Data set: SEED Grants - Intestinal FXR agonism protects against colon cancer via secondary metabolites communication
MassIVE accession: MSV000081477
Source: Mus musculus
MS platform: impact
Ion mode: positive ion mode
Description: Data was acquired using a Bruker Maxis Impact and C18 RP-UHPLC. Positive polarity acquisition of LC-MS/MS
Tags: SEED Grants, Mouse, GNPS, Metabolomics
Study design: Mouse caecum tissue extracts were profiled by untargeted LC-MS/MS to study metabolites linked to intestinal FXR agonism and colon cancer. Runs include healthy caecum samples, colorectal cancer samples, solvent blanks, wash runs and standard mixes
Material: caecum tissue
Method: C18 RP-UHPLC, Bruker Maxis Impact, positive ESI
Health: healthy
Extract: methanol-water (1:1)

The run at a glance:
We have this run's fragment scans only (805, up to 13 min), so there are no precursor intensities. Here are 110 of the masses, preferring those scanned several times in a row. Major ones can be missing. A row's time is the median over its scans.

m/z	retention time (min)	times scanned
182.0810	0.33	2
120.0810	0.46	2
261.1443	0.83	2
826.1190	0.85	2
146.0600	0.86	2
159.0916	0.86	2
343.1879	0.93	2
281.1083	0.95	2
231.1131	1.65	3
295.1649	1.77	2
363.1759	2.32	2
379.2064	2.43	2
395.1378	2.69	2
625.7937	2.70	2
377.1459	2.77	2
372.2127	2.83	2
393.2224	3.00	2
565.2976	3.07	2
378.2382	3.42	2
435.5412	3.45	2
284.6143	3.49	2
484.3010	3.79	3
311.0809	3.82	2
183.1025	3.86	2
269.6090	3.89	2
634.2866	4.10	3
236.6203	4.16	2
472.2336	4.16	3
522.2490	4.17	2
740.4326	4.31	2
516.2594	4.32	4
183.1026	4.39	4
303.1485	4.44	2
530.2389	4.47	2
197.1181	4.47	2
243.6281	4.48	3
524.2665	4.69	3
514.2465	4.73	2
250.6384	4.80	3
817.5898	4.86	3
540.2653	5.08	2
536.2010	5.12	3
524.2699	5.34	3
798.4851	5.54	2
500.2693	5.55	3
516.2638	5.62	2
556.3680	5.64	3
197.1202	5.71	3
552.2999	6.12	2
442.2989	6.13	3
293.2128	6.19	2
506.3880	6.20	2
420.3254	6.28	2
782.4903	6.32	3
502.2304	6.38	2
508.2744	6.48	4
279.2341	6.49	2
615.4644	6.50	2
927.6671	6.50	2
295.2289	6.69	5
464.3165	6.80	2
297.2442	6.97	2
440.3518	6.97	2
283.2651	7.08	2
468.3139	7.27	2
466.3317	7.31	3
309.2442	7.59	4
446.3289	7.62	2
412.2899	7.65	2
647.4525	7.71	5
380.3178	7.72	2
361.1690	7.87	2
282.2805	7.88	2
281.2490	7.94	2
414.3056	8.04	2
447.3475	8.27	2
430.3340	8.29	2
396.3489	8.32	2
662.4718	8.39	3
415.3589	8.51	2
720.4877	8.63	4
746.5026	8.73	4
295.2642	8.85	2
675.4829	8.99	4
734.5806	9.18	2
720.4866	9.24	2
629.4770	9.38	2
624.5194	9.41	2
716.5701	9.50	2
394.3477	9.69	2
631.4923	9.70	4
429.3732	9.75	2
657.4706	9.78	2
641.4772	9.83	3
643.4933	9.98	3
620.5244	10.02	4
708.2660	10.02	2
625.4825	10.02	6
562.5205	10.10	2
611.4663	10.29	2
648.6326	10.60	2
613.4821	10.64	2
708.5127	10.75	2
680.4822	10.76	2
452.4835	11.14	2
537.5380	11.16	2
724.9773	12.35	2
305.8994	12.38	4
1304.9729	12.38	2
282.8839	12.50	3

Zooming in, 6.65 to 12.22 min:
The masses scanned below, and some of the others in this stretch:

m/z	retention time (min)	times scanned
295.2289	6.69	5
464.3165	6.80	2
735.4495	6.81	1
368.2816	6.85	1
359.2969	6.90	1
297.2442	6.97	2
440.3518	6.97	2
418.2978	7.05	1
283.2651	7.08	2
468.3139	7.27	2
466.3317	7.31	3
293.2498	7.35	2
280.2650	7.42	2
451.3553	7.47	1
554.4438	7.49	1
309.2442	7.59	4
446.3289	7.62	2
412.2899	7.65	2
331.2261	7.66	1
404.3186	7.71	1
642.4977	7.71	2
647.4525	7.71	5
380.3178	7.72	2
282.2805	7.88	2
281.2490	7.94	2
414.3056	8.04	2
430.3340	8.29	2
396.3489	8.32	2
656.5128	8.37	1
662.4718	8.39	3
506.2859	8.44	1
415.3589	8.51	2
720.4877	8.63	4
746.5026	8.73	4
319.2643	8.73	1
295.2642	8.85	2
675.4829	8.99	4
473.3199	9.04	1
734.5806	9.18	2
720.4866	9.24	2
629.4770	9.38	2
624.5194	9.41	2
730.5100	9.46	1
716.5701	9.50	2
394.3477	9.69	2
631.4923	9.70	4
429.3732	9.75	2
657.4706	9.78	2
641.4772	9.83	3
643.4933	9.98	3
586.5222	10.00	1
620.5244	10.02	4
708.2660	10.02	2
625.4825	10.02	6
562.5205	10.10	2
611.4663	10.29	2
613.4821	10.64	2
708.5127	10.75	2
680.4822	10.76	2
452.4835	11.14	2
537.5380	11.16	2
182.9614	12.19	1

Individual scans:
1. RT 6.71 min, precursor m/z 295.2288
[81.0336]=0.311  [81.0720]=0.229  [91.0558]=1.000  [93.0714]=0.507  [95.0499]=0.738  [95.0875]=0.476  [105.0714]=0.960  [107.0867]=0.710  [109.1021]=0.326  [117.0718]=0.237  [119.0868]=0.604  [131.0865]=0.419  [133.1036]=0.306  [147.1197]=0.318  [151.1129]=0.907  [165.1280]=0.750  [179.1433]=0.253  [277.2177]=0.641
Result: C18H30O3, [M+H]+: FA 18:3;O or an isomer (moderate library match).
Peak formulas, by exact mass:
  81.0336 C5H5O+
  81.0720 C6H9+
  91.0558 C7H7+
  93.0714 C7H9+
  95.0499 C6H7O+
  95.0875 C7H11+
  105.0714 C8H9+
  107.0867 C8H11+
  109.1021 C8H13+
  117.0718 C9H9+
  119.0868 C9H11+
  131.0865 C10H11+
  133.1036 C10H13+
  151.1129 C10H15O+
  165.1280 C11H17O+
  179.1433 C12H19O+
  277.2177 C18H29O2+ (loss of H2O)

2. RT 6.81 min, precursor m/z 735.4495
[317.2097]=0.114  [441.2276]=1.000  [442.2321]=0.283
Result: Unknown.

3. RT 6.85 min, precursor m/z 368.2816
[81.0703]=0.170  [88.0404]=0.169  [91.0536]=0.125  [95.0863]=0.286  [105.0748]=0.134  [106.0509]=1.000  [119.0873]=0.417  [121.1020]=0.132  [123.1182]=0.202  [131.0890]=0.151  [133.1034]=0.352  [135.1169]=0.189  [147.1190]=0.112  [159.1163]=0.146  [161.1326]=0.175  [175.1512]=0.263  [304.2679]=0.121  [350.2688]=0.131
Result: Ion formula C21H38NO4+; adduct and structure open. Estimated probability 1.00.
Peak formulas, by exact mass:
  81.0703 C6H9+
  88.0404 C3H6NO2+
  91.0536 C7H7+
  95.0863 C7H11+
  106.0509 C3H8NO3+
  119.0873 C9H11+
  121.1020 C9H13+
  123.1182 C9H15+
  133.1034 C10H13+
  135.1169 C10H15+
  147.1190 C11H15+
  159.1163 C12H15+
  161.1326 C12H17+
  304.2679 C20H34NO+ (loss of CH2O2 + H2O)
  350.2688 C21H36NO3+ (loss of H2O)

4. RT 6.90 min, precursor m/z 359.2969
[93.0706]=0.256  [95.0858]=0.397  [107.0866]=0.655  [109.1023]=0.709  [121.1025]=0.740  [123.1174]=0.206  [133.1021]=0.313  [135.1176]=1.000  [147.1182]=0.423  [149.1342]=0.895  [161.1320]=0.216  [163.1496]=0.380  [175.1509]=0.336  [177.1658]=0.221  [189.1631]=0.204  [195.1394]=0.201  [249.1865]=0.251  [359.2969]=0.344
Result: Ion formula C24H39O2+; adduct and structure open. Estimated probability 1.00.
Peak formulas, by exact mass:
  93.0706 C7H9+
  95.0858 C7H11+
  107.0866 C8H11+
  109.1023 C8H13+
  121.1025 C9H13+
  123.1174 C9H15+
  133.1021 C10H13+
  135.1176 C10H15+
  147.1182 C11H15+
  149.1342 C11H17+
  161.1320 C12H17+
  163.1496 C12H19+
  175.1509 C13H19+
  177.1658 C13H21+
  189.1631 C14H21+
  195.1394 C12H19O2+
  249.1865 C16H25O2+
  359.2969 C24H39O2+ (precursor)

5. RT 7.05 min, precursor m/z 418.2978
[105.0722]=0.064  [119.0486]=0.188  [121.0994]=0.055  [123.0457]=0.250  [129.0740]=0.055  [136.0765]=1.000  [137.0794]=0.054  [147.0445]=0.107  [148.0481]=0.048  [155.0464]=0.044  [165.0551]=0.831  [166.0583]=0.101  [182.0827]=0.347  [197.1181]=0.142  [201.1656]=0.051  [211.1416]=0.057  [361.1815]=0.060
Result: Likely formula C25H39NO4 ([M+H]+, ion C25H40NO4+). Estimated probability 0.92. Class: Carboxylic acids and derivatives.
Peak formulas, by exact mass:
  105.0722 C8H9+
  119.0486 C8H7O+
  123.0457 C7H7O2+
  136.0765 C8H10NO+
  147.0445 C9H7O2+
  165.0551 C9H9O3+
  182.0827 C9H12NO3+
  197.1181 C11H17O3+
  201.1656 C15H21+

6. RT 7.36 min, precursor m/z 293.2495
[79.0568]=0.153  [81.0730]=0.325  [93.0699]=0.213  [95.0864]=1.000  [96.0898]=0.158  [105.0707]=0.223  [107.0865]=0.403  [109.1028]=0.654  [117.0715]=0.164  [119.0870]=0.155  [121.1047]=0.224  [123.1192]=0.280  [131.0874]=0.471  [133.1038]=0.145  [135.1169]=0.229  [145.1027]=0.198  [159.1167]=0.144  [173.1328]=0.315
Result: Ion formula C19H33O2+; adduct and structure open. Estimated probability 1.00.
Peak formulas, by exact mass:
  93.0699 C7H9+
  95.0864 C7H11+
  105.0707 C8H9+
  107.0865 C8H11+
  109.1028 C8H13+
  117.0715 C9H9+
  119.0870 C9H11+
  123.1192 C9H15+
  131.0874 C10H11+
  135.1169 C10H15+
  145.1027 C11H13+
  159.1167 C12H15+

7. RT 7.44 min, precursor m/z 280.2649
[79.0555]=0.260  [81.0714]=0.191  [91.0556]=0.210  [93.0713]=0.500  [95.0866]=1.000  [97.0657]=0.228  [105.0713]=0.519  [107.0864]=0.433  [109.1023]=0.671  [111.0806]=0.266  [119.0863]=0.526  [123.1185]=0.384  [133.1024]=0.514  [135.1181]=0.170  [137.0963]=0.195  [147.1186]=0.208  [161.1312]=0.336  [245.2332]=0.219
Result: Ion formula C18H34NO+; adduct and structure open. Estimated probability 0.99.
Peak formulas, by exact mass:
  79.0555 C6H7+
  81.0714 C6H9+
  91.0556 C7H7+
  93.0713 C7H9+
  95.0866 C7H11+
  97.0657 C6H9O+
  105.0713 C8H9+
  107.0864 C8H11+
  109.1023 C8H13+
  111.0806 C7H11O+
  119.0863 C9H11+
  123.1185 C9H15+
  133.1024 C10H13+
  135.1181 C10H15+
  137.0963 C9H13O+
  147.1186 C11H15+

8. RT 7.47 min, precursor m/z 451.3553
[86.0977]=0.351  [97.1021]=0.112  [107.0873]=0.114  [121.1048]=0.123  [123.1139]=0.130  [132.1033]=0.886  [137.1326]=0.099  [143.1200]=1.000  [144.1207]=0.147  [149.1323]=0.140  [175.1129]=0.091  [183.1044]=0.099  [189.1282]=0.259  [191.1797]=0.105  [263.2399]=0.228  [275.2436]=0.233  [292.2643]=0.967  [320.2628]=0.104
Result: Likely formula C26H46N2O4 ([M+H]+, ion C26H47N2O4+). Estimated probability 0.94.
Peak formulas, by exact mass:
  86.0977 C5H12N+
  97.1021 C7H13+
  107.0873 C8H11+
  132.1033 C6H14NO2+
  137.1326 C10H17+
  143.1200 C7H15N2O+
  149.1323 C11H17+
  175.1129 C12H15O+
  183.1044 C10H15O3+
  189.1282 C13H17O+
  191.1797 C14H23+
  263.2399 C18H31O+
  292.2643 C19H34NO+
  320.2628 C20H34NO2+

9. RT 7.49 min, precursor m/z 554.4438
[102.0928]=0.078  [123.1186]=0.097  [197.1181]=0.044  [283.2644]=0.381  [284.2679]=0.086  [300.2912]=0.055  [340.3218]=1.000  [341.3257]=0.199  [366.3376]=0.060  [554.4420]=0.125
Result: Ion formula C32H60NO6+; adduct and structure open. Estimated probability 0.96.
Peak formulas, by exact mass:
  102.0928 C5H12NO+
  123.1186 C9H15+
  197.1181 C11H17O3+
  283.2644 C18H35O2+
  300.2912 C18H38NO2+
  340.3218 C21H42NO2+
  366.3376 C23H44NO2+
  554.4420 C32H60NO6+ (precursor)

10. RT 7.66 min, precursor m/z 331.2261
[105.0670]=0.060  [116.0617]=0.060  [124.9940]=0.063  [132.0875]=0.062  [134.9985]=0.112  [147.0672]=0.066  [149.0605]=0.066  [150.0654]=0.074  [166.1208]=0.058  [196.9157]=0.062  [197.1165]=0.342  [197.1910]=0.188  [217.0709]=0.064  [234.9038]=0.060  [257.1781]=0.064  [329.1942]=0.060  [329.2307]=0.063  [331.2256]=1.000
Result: Ion formula C19H32NaO3+; adduct and structure open. Another ion of the same compound would help confirm this.

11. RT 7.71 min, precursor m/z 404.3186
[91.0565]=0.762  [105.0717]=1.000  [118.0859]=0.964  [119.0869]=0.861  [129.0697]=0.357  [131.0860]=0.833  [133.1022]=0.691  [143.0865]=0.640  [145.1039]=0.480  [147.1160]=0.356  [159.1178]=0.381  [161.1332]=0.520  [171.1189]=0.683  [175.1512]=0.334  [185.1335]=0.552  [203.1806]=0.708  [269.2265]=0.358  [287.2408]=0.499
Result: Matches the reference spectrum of FA 20:4 amide of valine: C25H41NO3, ion [M+H]+.
Peak formulas, by exact mass:
  91.0565 C7H7+
  105.0717 C8H9+
  118.0859 C5H12NO2+
  119.0869 C9H11+
  129.0697 C10H9+
  131.0860 C10H11+
  133.1022 C10H13+
  143.0865 C11H11+
  147.1160 C11H15+
  159.1178 C12H15+
  161.1332 C12H17+
  171.1189 C13H15+
  185.1335 C14H17+
  203.1806 C15H23+
  269.2265 C20H29+
  287.2408 C20H31O+

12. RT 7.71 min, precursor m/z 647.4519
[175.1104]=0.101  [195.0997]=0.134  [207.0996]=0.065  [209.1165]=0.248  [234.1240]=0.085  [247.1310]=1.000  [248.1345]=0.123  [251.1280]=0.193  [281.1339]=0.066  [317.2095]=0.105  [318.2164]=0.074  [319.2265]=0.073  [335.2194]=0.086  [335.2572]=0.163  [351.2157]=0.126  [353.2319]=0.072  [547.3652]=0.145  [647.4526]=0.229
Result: Tentative formulas, best first: C36H64NaO8+ 0.09.

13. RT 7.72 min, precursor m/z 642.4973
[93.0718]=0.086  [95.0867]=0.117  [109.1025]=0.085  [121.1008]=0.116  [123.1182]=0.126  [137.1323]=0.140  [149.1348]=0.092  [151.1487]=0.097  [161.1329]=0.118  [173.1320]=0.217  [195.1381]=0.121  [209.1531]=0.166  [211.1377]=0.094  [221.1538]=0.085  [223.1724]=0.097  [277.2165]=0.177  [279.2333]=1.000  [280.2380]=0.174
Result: Tentative formulas, best first: C36H68NO8+ 0.64. Assuming C36H68NO8+: peaks explained: 279.2333 C18H31O2+, 277.2165 C18H29O2+, 223.1724 C14H23O2+, 221.1538 C14H21O2+, 209.1531 C13H21O2+, 195.1381 C12H19O2+, 173.1320 C13H17+, 161.1329 C12H17+, 151.1487 C11H19+, 149.1348 C11H17+, 137.1323 C10H17+, 123.1182 C9H15+, 121.1008 C9H13+, 109.1025 C8H13+, 95.0867 C7H11+, 93.0718 C7H9+.

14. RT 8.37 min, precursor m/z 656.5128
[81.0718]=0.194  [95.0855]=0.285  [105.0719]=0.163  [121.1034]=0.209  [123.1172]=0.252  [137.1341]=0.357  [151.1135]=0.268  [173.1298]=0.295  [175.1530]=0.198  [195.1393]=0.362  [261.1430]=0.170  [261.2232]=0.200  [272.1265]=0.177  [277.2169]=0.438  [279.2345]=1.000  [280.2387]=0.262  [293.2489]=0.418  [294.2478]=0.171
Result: Small ions: 137.1341 C10H17+, 121.1034 C9H13+, 81.0718 C6H9+.

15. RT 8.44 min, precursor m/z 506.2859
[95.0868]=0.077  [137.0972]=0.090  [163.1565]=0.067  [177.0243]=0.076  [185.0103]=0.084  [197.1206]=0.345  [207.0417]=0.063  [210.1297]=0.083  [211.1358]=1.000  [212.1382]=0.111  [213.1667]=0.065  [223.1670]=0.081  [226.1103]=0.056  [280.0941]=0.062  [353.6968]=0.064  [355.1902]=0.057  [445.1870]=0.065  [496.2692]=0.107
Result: Small ions: 163.1565 C6H19N4O+, 95.0868 C7H11+.

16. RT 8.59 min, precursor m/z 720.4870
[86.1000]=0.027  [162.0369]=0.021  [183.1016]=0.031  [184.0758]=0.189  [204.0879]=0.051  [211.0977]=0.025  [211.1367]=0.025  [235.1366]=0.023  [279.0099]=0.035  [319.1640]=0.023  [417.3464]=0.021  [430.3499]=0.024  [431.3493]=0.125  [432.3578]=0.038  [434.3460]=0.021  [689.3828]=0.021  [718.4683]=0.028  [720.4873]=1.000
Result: Tentative composition C37H71NO10P+. Estimated probability 0.59.
Peak formulas, by exact mass:
  183.1016 C10H15O3+
  204.0879 C8H14NO5+
  211.0977 C11H15O4+
  430.3499 C24H49NO3P+
  720.4873 C37H71NO10P+ (precursor)

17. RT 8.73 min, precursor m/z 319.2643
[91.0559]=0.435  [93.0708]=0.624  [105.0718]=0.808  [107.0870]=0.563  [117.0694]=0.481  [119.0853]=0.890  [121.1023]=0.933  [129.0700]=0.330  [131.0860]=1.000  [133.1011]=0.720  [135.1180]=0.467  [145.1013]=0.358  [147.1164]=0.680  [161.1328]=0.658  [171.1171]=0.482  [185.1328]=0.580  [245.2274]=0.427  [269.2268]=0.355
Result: Level 3: C21H34O2 | [M+H]+ | FA 20:4 methyl ester or isomer.
Peak formulas, by exact mass:
  93.0708 C7H9+
  105.0718 C8H9+
  107.0870 C8H11+
  119.0853 C9H11+
  121.1023 C9H13+
  131.0860 C10H11+
  133.1011 C10H13+
  135.1180 C10H15+
  147.1164 C11H15+
  161.1328 C12H17+
  171.1171 C13H15+
  245.2274 C18H29+ (loss of C3H6O2)
  269.2268 C20H29+

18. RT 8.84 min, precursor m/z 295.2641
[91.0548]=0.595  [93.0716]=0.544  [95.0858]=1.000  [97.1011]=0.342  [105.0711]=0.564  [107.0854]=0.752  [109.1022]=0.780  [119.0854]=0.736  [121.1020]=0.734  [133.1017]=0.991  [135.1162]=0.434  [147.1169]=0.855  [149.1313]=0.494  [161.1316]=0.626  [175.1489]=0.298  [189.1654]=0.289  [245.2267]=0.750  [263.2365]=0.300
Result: Ion formula C19H35O2+; adduct and structure open. Estimated probability 1.00. Class: Fatty Acyls.
Peak formulas, by exact mass:
  91.0548 C7H7+
  93.0716 C7H9+
  95.0858 C7H11+
  97.1011 C7H13+
  105.0711 C8H9+
  107.0854 C8H11+
  109.1022 C8H13+
  119.0854 C9H11+
  121.1020 C9H13+
  133.1017 C10H13+
  135.1162 C10H15+
  147.1169 C11H15+
  245.2267 C18H29+
  263.2365 C18H31O+ (loss of CH4O)

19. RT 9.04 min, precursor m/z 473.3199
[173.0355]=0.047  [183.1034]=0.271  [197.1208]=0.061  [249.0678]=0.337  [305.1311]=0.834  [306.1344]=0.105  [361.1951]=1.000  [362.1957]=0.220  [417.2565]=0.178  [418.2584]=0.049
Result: Likely formula C29H45O3P ([M+H]+, ion C29H46O3P+). Estimated probability 0.92.
Candidates for C29H45O3P [M+H]+, with the chance of each:
  CC(C)(C)c1ccc(OP(C)(=O)Oc2ccc(C(C)(C)C)cc2C(C)(C)C)c(C(C)(C)C)c1 (0.25)
  bis(2,4-ditert-butylphenyl) methyl phosphite, COP(Oc1ccc(C(C)(C)C)cc1C(C)(C)C)Oc1ccc(C(C)(C)C)cc1C(C)(C)C (0.14)
  Cc1cc(C(C)(C)C)c(OP(O)Oc2ccc(C(C)(C)C)cc2C(C)(C)C)c(C(C)(C)C)c1 (0.11)
  not listed (0.50)
Peak formulas, by exact mass:
  173.0355 C7H10O3P+
  249.0678 C13H14O3P+
  305.1311 C17H22O3P+
  361.1951 C21H30O3P+
  417.2565 C25H38O3P+ (loss of C4H8)

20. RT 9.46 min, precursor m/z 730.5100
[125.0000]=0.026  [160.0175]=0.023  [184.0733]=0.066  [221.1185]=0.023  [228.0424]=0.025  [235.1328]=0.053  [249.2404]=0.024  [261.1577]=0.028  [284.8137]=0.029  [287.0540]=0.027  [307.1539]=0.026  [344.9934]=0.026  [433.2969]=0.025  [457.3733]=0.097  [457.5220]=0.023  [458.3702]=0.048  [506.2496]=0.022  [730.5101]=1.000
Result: Tentative formulas, best first: C39H73NO9P+ 0.11.

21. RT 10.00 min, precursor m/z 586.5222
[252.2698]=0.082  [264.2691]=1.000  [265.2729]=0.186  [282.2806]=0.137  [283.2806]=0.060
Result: Likely formula C38H67NO3 ([M+H]+, ion C38H68NO3+). Estimated probability 0.97.
Peak formulas, by exact mass:
  252.2698 C17H34N+
  264.2691 C18H34N+
  282.2806 C18H36NO+

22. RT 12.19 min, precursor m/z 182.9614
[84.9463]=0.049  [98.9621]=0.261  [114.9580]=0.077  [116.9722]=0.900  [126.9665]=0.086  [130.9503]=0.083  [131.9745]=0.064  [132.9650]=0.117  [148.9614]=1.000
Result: Reads as inorganic or metal-containing ion. Estimated probability 0.80.

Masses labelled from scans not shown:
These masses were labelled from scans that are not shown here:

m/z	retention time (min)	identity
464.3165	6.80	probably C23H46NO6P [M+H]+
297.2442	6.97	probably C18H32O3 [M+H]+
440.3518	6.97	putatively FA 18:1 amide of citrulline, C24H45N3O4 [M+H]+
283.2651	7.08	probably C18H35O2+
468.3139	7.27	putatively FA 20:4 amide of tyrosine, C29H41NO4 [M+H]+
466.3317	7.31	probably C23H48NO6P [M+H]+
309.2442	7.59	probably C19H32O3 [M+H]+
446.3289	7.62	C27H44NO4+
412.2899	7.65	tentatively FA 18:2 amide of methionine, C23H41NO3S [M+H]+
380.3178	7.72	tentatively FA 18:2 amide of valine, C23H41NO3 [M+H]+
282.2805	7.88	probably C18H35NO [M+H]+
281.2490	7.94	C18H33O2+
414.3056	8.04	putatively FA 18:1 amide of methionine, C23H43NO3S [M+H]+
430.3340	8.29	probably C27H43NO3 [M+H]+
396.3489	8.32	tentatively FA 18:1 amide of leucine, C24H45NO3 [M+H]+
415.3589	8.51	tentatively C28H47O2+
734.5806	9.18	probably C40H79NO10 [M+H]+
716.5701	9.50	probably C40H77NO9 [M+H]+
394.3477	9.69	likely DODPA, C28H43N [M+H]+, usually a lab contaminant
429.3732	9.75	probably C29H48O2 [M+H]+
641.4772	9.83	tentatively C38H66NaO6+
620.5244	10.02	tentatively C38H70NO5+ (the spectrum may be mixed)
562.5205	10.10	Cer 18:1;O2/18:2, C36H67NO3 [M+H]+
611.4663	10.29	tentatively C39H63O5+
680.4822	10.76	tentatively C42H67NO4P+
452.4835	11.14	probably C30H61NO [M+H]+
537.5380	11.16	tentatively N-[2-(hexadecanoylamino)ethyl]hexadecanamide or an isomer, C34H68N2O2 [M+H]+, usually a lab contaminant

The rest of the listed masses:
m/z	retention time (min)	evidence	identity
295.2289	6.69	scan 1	tentatively FA 18:3;O or an isomer, C18H30O3 [M+H]+
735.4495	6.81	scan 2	unassigned
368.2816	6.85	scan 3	C21H38NO4+
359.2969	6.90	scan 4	C24H39O2+
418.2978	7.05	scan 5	probably C25H39NO4 [M+H]+
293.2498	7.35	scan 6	C19H33O2+
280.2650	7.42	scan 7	C18H34NO+
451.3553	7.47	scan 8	probably C26H46N2O4 [M+H]+
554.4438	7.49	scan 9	C32H60NO6+
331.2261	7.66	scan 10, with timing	probably [M+Na]+ of the molecule that gives 309.2442 (C19H32O3)
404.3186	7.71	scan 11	putatively FA 20:4 amide of valine, C25H41NO3 [M+H]+
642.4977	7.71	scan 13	unassigned
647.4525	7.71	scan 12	unassigned
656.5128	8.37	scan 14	unassigned
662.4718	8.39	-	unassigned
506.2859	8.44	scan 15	unassigned
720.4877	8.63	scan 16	tentatively C37H71NO10P+
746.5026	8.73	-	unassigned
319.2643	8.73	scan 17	tentatively FA 20:4 methyl ester or an isomer, C21H34O2 [M+H]+
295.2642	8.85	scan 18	C19H35O2+
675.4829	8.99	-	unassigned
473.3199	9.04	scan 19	probably C29H45O3P [M+H]+
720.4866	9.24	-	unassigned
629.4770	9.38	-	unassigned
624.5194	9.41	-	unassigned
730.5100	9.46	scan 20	unassigned
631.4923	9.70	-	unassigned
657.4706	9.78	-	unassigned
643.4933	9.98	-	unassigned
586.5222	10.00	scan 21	probably C38H67NO3 [M+H]+
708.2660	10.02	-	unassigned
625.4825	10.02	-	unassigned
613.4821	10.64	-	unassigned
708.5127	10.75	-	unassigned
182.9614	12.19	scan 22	probably an inorganic or metal-containing ion

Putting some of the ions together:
- At 7.59 min, 2 masses probably come from one molecule, C19H32O3: 309.2442 [M+H]+ and 331.2261 [M+Na]+.